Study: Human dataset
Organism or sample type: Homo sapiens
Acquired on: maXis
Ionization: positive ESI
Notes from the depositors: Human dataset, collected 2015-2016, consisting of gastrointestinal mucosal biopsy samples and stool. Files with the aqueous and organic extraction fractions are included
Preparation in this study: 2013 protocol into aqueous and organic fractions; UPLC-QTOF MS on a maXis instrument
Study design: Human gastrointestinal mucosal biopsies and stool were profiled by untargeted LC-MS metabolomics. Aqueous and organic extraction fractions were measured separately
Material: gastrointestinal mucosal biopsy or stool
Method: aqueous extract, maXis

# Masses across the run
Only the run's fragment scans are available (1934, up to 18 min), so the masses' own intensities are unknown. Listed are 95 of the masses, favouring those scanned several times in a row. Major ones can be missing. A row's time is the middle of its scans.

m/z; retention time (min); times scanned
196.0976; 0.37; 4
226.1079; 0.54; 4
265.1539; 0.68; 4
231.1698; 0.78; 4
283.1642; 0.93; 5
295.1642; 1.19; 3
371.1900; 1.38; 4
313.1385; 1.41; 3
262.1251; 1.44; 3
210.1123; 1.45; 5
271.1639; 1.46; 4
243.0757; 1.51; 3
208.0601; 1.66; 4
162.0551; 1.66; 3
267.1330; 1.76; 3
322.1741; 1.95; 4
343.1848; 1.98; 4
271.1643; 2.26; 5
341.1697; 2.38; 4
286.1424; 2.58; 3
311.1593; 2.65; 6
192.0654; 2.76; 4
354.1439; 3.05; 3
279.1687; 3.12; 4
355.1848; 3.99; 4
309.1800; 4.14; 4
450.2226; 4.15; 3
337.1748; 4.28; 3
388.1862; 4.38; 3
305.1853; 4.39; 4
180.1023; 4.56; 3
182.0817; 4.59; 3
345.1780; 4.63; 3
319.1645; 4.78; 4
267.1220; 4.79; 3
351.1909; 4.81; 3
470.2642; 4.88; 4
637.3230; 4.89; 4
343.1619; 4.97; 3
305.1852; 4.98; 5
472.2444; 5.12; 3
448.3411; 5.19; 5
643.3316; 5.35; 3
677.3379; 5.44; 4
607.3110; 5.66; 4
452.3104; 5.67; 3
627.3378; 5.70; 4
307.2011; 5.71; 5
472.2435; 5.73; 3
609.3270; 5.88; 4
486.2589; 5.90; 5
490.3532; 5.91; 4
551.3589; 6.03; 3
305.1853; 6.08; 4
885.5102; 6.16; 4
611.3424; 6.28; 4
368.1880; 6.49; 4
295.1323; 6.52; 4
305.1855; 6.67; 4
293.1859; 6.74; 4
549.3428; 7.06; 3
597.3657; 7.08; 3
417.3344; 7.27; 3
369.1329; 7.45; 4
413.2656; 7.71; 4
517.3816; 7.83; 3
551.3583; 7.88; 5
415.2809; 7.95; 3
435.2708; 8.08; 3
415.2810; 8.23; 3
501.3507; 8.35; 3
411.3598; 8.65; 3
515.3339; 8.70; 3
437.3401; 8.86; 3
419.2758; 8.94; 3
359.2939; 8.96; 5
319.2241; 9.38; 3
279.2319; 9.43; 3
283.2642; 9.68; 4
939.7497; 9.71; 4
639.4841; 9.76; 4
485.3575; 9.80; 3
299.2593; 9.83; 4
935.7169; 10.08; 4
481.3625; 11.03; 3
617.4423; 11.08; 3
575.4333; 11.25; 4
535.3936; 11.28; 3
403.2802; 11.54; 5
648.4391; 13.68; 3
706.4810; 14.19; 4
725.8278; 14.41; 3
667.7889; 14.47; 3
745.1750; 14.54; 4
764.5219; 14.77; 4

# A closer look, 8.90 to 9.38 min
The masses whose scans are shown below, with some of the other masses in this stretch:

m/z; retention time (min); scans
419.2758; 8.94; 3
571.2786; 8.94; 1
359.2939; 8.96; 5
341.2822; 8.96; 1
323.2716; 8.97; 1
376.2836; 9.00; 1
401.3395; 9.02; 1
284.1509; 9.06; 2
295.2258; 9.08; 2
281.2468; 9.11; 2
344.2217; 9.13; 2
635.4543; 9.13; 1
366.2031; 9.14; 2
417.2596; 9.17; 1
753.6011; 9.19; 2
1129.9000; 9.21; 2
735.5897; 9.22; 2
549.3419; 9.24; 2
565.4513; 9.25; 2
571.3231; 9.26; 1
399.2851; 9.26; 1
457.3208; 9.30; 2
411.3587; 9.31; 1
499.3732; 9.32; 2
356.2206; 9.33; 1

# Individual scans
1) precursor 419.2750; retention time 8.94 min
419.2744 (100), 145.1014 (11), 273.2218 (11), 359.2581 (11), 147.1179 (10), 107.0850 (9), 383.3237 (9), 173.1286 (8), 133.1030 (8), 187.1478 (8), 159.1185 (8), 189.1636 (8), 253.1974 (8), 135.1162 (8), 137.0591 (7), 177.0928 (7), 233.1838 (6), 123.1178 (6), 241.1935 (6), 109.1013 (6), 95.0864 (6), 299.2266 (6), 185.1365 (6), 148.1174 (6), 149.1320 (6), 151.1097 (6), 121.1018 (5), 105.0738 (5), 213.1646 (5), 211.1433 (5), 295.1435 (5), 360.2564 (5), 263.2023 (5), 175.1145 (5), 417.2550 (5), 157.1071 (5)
Likely formula C23H40O5 ([M+Na]+, ion C23H40NaO5+). A better scan would help confirm this. (p = 0.72).
Assigned peaks:
419.2744 precursor
273.2218 C19H29O+
263.2023 C17H27O2+ loss of C6H13NaO3
213.1646 C16H21+
189.1636 C14H21+
187.1478 C14H19+
151.1097 C8H16NaO+
149.1320 C11H17+
147.1179 C11H15+
145.1014 C11H13+
137.0591 C8H9O2+
135.1162 C10H15+
123.1178 C9H15+
121.1018 C9H13+
109.1013 C8H13+
107.0850 C8H11+
95.0864 C7H11+

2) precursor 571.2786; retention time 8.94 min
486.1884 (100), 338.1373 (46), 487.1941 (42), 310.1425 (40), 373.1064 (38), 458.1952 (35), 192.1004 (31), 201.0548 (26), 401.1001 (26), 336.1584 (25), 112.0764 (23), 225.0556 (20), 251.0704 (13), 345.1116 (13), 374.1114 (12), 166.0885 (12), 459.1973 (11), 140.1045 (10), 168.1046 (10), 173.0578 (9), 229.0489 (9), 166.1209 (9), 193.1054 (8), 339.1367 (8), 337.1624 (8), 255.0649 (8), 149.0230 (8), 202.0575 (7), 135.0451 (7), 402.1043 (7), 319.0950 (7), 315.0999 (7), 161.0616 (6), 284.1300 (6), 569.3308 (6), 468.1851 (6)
[M+H]+ of C34H38N2O6; a weak lead is O=C(C1C=CC(c2ccc3c(c2)OCO3)C(C=Cc2ccc3c(c2)OCO3)C1C(=O)N1CCCCC1)N1CCCCC1 or something close to it. (p = 0.51).
Chance of each structure for C34H38N2O6 [M+H]+:
O=C(C1C=CC(c2ccc3c(c2)OCO3)C(C=Cc2ccc3c(c2)OCO3)C1C(=O)N1CCCCC1)N1CCCCC1: 29%
O=C(C1C=CC(c2ccc3c(c2)OCO3)C(C(=O)N2CCCCC2)C1C=Cc1ccc2c(c1)OCO2)N1CCCCC1: 13%
Pipercyclobutanamide A(rel), O=C(C=CC1C(C=Cc2ccc3c(c2)OCO3)C(C(=O)N2CCCCC2)C1c1ccc2c(c1)OCO2)N1CCCCC1: 5%
O=C(C=CC1C(c2ccc3c(c2)OCO3)C=CC(C(=O)N2CCCCC2)C1c1ccc2c(c1)OCO2)N1CCCCC1: 5%
O=C(C1C(C=Cc2ccc3c(c2)OCO3)C(C=Cc2ccc3c(c2)OCO3)C1C(=O)N1CCCCC1)N1CCCCC1: 3%
none of these: 45%
Assigned peaks:
486.1884 C29H28NO6+ loss of C5H11N
458.1952 C28H28NO5+ loss of C6H11NO
401.1001 C24H17O6+ loss of C10H22N2
373.1064 C23H17O5+ loss of C11H22N2O
345.1116 C22H17O4+
339.1367 C24H19O2+
338.1373 C20H20NO4+
336.1584 C21H22NO3+
310.1425 C19H20NO3+
284.1300 C17H18NO3+
255.0649 C15H11O4+
251.0704 C16H11O3+
229.0489 C13H9O4+
225.0556 C14H9O3+
201.0548 C12H9O3+
149.0230 C8H5O3+
135.0451 C8H7O2+
112.0764 C6H10NO+

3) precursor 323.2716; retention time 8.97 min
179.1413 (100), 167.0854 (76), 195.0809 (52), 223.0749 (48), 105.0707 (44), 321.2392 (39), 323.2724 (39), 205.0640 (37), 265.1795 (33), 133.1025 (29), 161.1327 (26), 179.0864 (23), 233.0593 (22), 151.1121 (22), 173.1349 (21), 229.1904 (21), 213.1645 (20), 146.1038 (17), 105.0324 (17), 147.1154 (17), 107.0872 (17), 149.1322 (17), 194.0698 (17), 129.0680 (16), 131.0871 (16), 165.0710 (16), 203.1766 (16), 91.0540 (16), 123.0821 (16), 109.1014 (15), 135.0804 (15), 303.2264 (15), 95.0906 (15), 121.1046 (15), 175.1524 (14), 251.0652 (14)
Ion formula probably C24H35+. This ion alone may not settle the call. Some main peaks are unassigned, so the spectrum may be mixed.

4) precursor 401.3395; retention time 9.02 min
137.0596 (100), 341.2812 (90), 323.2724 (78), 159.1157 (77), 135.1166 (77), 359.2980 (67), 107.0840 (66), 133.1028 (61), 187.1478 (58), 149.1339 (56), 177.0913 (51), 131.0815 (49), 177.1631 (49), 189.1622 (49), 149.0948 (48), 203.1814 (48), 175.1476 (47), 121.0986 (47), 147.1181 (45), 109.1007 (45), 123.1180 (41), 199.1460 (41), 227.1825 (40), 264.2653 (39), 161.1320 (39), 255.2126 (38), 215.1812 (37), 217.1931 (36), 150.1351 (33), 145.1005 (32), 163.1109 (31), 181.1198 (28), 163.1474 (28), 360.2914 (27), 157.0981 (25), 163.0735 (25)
Composition C27H45O2+; not identified further.

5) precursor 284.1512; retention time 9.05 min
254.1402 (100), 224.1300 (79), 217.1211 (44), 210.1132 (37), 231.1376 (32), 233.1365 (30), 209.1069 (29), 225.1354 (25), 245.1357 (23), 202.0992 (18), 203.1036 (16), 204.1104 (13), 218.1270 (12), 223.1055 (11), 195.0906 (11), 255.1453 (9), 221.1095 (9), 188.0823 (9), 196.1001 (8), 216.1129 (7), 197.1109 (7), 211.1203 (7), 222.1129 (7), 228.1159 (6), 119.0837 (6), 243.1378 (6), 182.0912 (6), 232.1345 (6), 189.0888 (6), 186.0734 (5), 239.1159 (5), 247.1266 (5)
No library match. No formula scored well. Mass differences fit CH2O to 254.1402, C2H4O2 to 224.1300.

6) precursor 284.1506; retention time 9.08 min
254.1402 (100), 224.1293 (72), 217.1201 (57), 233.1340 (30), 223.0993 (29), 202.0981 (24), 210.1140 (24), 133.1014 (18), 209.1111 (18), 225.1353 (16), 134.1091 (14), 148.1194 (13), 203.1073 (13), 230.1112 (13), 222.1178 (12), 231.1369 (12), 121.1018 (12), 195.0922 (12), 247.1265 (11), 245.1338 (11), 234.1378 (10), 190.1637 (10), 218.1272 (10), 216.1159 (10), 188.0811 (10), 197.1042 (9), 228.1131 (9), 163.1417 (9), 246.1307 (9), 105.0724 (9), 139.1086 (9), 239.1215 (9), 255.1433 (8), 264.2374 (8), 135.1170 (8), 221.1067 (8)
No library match. No formula scored well. Mass differences fit CH2O to 254.1402, C2H4O2 to 224.1293. Low-mass fragments fit 135.1170 C10H15+, 133.1014 C10H13+, 121.1018 C9H13+.

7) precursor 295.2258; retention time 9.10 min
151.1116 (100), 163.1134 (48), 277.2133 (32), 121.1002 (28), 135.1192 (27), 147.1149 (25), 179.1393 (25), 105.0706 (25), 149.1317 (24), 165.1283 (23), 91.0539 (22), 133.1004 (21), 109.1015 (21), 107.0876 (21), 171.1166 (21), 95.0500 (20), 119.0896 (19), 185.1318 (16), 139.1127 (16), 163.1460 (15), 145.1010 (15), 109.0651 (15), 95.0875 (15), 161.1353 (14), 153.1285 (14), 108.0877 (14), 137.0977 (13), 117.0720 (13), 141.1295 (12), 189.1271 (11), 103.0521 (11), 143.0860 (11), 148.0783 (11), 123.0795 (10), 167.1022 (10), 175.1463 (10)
Composition C18H31O3+; not identified further.

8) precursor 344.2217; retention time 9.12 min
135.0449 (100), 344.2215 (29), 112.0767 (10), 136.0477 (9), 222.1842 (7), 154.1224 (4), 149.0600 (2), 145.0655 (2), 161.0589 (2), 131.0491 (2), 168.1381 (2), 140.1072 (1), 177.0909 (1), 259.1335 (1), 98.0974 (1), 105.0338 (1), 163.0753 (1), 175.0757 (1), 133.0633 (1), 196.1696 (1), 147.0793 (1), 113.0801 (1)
C21H29NO3, seen as [M+H]+. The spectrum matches Piperolein B, C(=CCCCCCCC(=O)N1CCCCC1)c1ccc2c(c1)OCO2 (MSI level 2).
Assigned peaks:
344.2215 precursor
222.1842 C14H24NO+ from *C=CCCCCCCC(=O)N1CCCCC1
154.1224 C9H16NO+ from *CCCC(=O)N1CCCCC1
145.0655 C10H9O+ loss of C11H21NO2
140.1072 C8H14NO+ from *CCC(=O)N1CCCCC1
135.0449 C8H7O2+
131.0491 C9H7O+
112.0767 C6H10NO+ from *C(=O)N1CCCCC1
98.0974 C6H12N+

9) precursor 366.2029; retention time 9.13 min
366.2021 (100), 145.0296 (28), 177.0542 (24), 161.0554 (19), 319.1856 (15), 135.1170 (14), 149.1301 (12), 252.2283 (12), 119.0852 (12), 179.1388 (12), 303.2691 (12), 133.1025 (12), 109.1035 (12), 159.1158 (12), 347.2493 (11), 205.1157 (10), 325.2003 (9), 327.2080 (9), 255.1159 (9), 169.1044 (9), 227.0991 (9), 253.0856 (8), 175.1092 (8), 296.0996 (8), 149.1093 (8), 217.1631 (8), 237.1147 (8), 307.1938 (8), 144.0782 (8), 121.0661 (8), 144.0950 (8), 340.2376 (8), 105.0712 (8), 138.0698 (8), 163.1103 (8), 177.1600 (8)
Comes out with scan 8, and together they fit one molecule, C21H29NO3, as [M+H]+ there and [M+Na]+ here. The ion is then C21H29NNaO3+.

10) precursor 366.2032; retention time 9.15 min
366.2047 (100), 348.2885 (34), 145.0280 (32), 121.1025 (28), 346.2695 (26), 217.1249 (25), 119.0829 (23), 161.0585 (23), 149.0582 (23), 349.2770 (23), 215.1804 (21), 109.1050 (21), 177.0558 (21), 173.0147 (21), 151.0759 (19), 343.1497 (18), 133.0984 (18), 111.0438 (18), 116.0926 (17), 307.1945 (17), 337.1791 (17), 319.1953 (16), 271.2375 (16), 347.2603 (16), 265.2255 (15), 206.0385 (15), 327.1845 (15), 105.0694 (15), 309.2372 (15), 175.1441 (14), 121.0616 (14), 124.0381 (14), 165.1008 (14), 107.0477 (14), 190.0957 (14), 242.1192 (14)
Elutes with scan 8, and together they fit one molecule, C21H29NO3, as [M+H]+ there and [M+Na]+ here. So this ion is probably C21H29NNaO3+.

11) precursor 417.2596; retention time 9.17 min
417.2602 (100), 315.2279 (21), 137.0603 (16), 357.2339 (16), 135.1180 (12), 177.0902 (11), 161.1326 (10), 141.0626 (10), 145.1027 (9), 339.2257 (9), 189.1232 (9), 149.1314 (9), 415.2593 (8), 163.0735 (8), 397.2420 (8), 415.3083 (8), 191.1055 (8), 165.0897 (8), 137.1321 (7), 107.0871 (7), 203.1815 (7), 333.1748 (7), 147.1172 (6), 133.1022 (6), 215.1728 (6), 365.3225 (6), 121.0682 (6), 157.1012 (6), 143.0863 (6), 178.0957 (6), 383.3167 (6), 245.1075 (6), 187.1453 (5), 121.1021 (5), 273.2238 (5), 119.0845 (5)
Ion formula probably C23H38NaO5+. (p = 0.51).
Assigned peaks:
417.2602 precursor
315.2279 C19H32NaO2+ loss of C4H6O3
177.0902 C11H13O2+
165.0897 C8H14NaO2+
163.0735 C8H12NaO2+
161.1326 C12H17+
157.1012 C12H13+
149.1314 C11H17+
147.1172 C11H15+
143.0863 C11H11+
137.1321 C10H17+
137.0603 C8H9O2+
135.1180 C10H15+
133.1022 C10H13+
121.1021 C9H13+
119.0845 C9H11+

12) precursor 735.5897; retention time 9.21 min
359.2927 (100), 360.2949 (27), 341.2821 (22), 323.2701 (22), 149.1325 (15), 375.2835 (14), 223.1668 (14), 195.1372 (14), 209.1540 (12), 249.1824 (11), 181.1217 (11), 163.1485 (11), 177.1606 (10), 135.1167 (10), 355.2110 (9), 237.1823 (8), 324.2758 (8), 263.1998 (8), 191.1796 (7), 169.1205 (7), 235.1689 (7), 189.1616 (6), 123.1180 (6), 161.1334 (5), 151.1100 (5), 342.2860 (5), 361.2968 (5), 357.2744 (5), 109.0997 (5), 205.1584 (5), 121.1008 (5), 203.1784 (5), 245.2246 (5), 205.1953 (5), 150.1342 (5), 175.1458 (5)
[M+H]+ of C48H78O5; a weak lead is CC(CCC(=O)OC1CCC2(C)C(CCC3C2CCC2(C)C(C(C)CCC(=O)O)CCC32)C1)C1CCC2C3CCC4CC(O)CCC4(C)C3CCC12C or something close to it. (p = 0.51).
Chance of each structure for C48H78O5 [M+H]+:
CC(CCC(=O)OC1CCC2(C)C(CCC3C2CCC2(C)C(C(C)CCC(=O)O)CCC32)C1)C1CCC2C3CCC4CC(O)CCC4(C)C3CCC12C: 25%
CC(CCC(=O)OC(=O)CCC(C)C1CCC2C3CCC4CC(O)CCC4(C)C3CCC12C)C1CCC2C3CCC4CC(O)CCC4(C)C3CCC12C: 4%
none of these: 71%
Assigned peaks:
359.2927 C24H39O2+
341.2821 C24H37O+
263.1998 C17H27O2+
245.2246 C18H29+
235.1689 C15H23O2+
209.1540 C13H21O2+
205.1953 C15H25+
205.1584 C14H21O+
203.1784 C15H23+
195.1372 C12H19O2+
191.1796 C14H23+
181.1217 C11H17O2+
163.1485 C12H19+
161.1334 C12H17+
149.1325 C11H17+
135.1167 C10H15+
123.1180 C9H15+
121.1008 C9H13+

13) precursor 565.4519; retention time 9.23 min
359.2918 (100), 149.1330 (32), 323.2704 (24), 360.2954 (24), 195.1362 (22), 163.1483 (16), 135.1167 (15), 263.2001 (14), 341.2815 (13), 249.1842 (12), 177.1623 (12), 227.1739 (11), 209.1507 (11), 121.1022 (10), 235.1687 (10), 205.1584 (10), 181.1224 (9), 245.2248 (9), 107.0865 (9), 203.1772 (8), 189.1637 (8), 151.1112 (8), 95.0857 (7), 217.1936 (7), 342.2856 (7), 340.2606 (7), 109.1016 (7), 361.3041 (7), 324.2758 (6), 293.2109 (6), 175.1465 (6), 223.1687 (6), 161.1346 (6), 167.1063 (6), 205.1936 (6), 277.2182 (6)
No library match. No formula scored well. Low-mass fragments fit 163.1483 C12H19+, 149.1330 C11H17+, 135.1167 C10H15+, 121.1022 C9H13+, 109.1016 C8H13+, 107.0865 C8H11+, 95.0857 C7H11+.

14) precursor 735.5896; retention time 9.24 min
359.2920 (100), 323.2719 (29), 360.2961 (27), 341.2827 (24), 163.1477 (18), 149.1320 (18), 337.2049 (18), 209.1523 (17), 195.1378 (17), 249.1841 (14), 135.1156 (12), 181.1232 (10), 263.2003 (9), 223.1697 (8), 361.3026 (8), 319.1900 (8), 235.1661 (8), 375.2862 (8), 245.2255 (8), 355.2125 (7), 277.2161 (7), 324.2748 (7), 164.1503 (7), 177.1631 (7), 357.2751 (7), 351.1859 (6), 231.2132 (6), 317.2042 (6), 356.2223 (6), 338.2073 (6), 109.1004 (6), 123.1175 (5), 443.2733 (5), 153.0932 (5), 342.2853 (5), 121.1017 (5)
[M+H]+ of C48H78O5; a weak lead is CC(CCC(=O)OC1CCC2(C)C(CCC3C2CCC2(C)C(C(C)CCC(=O)O)CCC32)C1)C1CCC2C3CCC4CC(O)CCC4(C)C3CCC12C or something close to it. (p = 0.51).
Chance of each structure for C48H78O5 [M+H]+:
CC(CCC(=O)OC1CCC2(C)C(CCC3C2CCC2(C)C(C(C)CCC(=O)O)CCC32)C1)C1CCC2C3CCC4CC(O)CCC4(C)C3CCC12C: 25%
CC(CCC(=O)OC(=O)CCC(C)C1CCC2C3CCC4CC(O)CCC4(C)C3CCC12C)C1CCC2C3CCC4CC(O)CCC4(C)C3CCC12C: 4%
none of these: 71%
Assigned peaks:
359.2920 C24H39O2+
341.2827 C24H37O+
323.2719 C24H35+
319.1900 C19H27O4+
277.2161 C18H29O2+
263.2003 C17H27O2+
249.1841 C16H25O2+
245.2255 C18H29+
223.1697 C14H23O2+
209.1523 C13H21O2+
195.1378 C12H19O2+
181.1232 C11H17O2+
177.1631 C13H21+
163.1477 C12H19+
149.1320 C11H17+
123.1175 C9H15+
121.1017 C9H13+
109.1004 C8H13+

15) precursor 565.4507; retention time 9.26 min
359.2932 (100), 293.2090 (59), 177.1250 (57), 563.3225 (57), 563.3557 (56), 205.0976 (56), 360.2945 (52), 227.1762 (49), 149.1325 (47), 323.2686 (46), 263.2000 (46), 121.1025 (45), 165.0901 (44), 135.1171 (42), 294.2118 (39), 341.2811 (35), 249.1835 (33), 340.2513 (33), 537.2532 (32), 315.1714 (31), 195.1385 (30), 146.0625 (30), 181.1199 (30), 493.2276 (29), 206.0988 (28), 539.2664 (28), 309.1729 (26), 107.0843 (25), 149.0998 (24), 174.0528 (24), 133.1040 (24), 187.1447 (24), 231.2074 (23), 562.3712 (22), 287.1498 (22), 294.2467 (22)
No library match. No formula scored well. Low-mass fragments fit 149.1325 C11H17+, 135.1171 C10H15+.

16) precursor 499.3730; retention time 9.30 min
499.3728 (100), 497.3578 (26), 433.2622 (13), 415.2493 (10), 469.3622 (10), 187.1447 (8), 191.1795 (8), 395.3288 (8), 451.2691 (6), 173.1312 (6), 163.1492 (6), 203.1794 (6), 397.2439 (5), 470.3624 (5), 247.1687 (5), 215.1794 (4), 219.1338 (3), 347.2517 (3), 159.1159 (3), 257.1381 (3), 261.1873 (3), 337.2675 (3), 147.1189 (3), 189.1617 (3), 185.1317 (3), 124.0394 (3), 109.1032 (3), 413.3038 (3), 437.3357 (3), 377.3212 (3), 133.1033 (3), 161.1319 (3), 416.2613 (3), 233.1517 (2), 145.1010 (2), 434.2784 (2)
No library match. No formula scored well. Mass differences fit CH2O to 469.3622. Low-mass fragments fit 163.1492 C12H19+, 145.1010 C11H13+.

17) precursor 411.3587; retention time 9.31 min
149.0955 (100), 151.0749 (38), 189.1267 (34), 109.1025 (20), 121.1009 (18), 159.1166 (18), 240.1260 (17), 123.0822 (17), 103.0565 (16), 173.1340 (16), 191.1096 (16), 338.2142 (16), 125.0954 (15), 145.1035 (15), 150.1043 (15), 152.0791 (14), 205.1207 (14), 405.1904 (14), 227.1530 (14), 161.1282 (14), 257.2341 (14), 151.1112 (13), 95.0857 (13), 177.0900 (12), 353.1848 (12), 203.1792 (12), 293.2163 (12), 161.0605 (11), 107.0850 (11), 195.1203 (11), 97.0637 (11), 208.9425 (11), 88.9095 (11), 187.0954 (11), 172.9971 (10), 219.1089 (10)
Ion formula probably C29H47O+. A better scan would help confirm this.

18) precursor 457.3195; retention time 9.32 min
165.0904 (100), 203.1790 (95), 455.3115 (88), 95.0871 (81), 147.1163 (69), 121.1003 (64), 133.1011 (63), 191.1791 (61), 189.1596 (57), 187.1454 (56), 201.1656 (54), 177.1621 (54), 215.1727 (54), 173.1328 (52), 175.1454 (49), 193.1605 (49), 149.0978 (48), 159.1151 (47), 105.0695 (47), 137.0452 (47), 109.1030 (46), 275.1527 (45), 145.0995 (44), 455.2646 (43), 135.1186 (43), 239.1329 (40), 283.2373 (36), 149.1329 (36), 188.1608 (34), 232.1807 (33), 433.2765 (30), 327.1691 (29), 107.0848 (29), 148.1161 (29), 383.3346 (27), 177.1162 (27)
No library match. No formula scored well. Low-mass fragments fit 173.1328 C13H17+, 149.1329 C11H17+, 133.1011 C10H13+, 105.0695 C8H9+.

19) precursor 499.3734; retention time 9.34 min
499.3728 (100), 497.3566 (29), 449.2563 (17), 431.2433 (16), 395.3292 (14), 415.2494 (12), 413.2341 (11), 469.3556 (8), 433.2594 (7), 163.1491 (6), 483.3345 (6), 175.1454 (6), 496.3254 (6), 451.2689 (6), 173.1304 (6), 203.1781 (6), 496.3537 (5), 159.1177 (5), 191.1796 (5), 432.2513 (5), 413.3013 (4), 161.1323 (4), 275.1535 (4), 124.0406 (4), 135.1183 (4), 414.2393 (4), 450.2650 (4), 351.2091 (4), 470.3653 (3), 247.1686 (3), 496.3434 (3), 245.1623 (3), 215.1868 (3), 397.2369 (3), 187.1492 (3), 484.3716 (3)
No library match. No formula scored well. Low-mass fragments fit 163.1491 C12H19+, 161.1323 C12H17+, 159.1177 C12H15+, 124.0406 C6H6NO2+.

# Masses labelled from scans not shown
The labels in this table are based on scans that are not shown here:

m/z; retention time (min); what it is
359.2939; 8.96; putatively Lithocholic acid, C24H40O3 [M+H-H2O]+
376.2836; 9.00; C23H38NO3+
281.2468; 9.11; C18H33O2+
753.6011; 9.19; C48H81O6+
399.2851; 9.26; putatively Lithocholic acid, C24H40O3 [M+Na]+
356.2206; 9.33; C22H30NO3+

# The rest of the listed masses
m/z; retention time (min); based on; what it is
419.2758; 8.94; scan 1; probably C23H40O5 [M+Na]+
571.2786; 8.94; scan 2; tentatively O=C(C1C=CC(c2ccc3c(c2)OCO3)C(C=Cc2ccc3c(c2)OCO3)C1C(=O)N1CCCCC1)N1CCCCC1 or an isomer, C34H38N2O6 [M+H]+
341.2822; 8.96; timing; probably [M+H-2H2O]+ of the molecule that gives 359.2939 (putatively Lithocholic acid)
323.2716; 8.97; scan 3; tentatively C24H35+ (the spectrum may be mixed)
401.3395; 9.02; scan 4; probably C27H45O2+
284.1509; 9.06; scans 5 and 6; no label
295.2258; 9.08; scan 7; probably C18H31O3+
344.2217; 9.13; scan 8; putatively Piperolein B, C21H29NO3 [M+H]+
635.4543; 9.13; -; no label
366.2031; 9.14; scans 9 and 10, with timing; probably [M+Na]+ of the molecule that gives 344.2217 (putatively Piperolein B)
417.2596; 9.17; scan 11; tentatively C23H38NaO5+
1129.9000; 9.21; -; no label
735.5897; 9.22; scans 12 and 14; tentatively CC(CCC(=O)OC1CCC2(C)C(CCC3C2CCC2(C)C(C(C)CCC(=O)O)CCC32)C1)C1CCC2C3CCC4CC(O)CCC4(C)C3CCC12C or an isomer, C48H78O5 [M+H]+
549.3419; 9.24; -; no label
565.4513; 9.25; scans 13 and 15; no label
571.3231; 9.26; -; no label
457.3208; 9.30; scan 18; no label
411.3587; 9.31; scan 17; tentatively C29H47O+
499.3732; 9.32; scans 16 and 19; no label

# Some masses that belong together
- At 8.96 min, 2 masses probably come from one molecule, putatively Lithocholic acid (C24H40O3): 359.2939 [M+H-H2O]+ and 341.2822 [M+H-2H2O]+.
- At 9.13 min, 2 masses probably come from one molecule, putatively Piperolein B (C21H29NO3): 344.2217 [M+H]+ and 366.2031 [M+Na]+.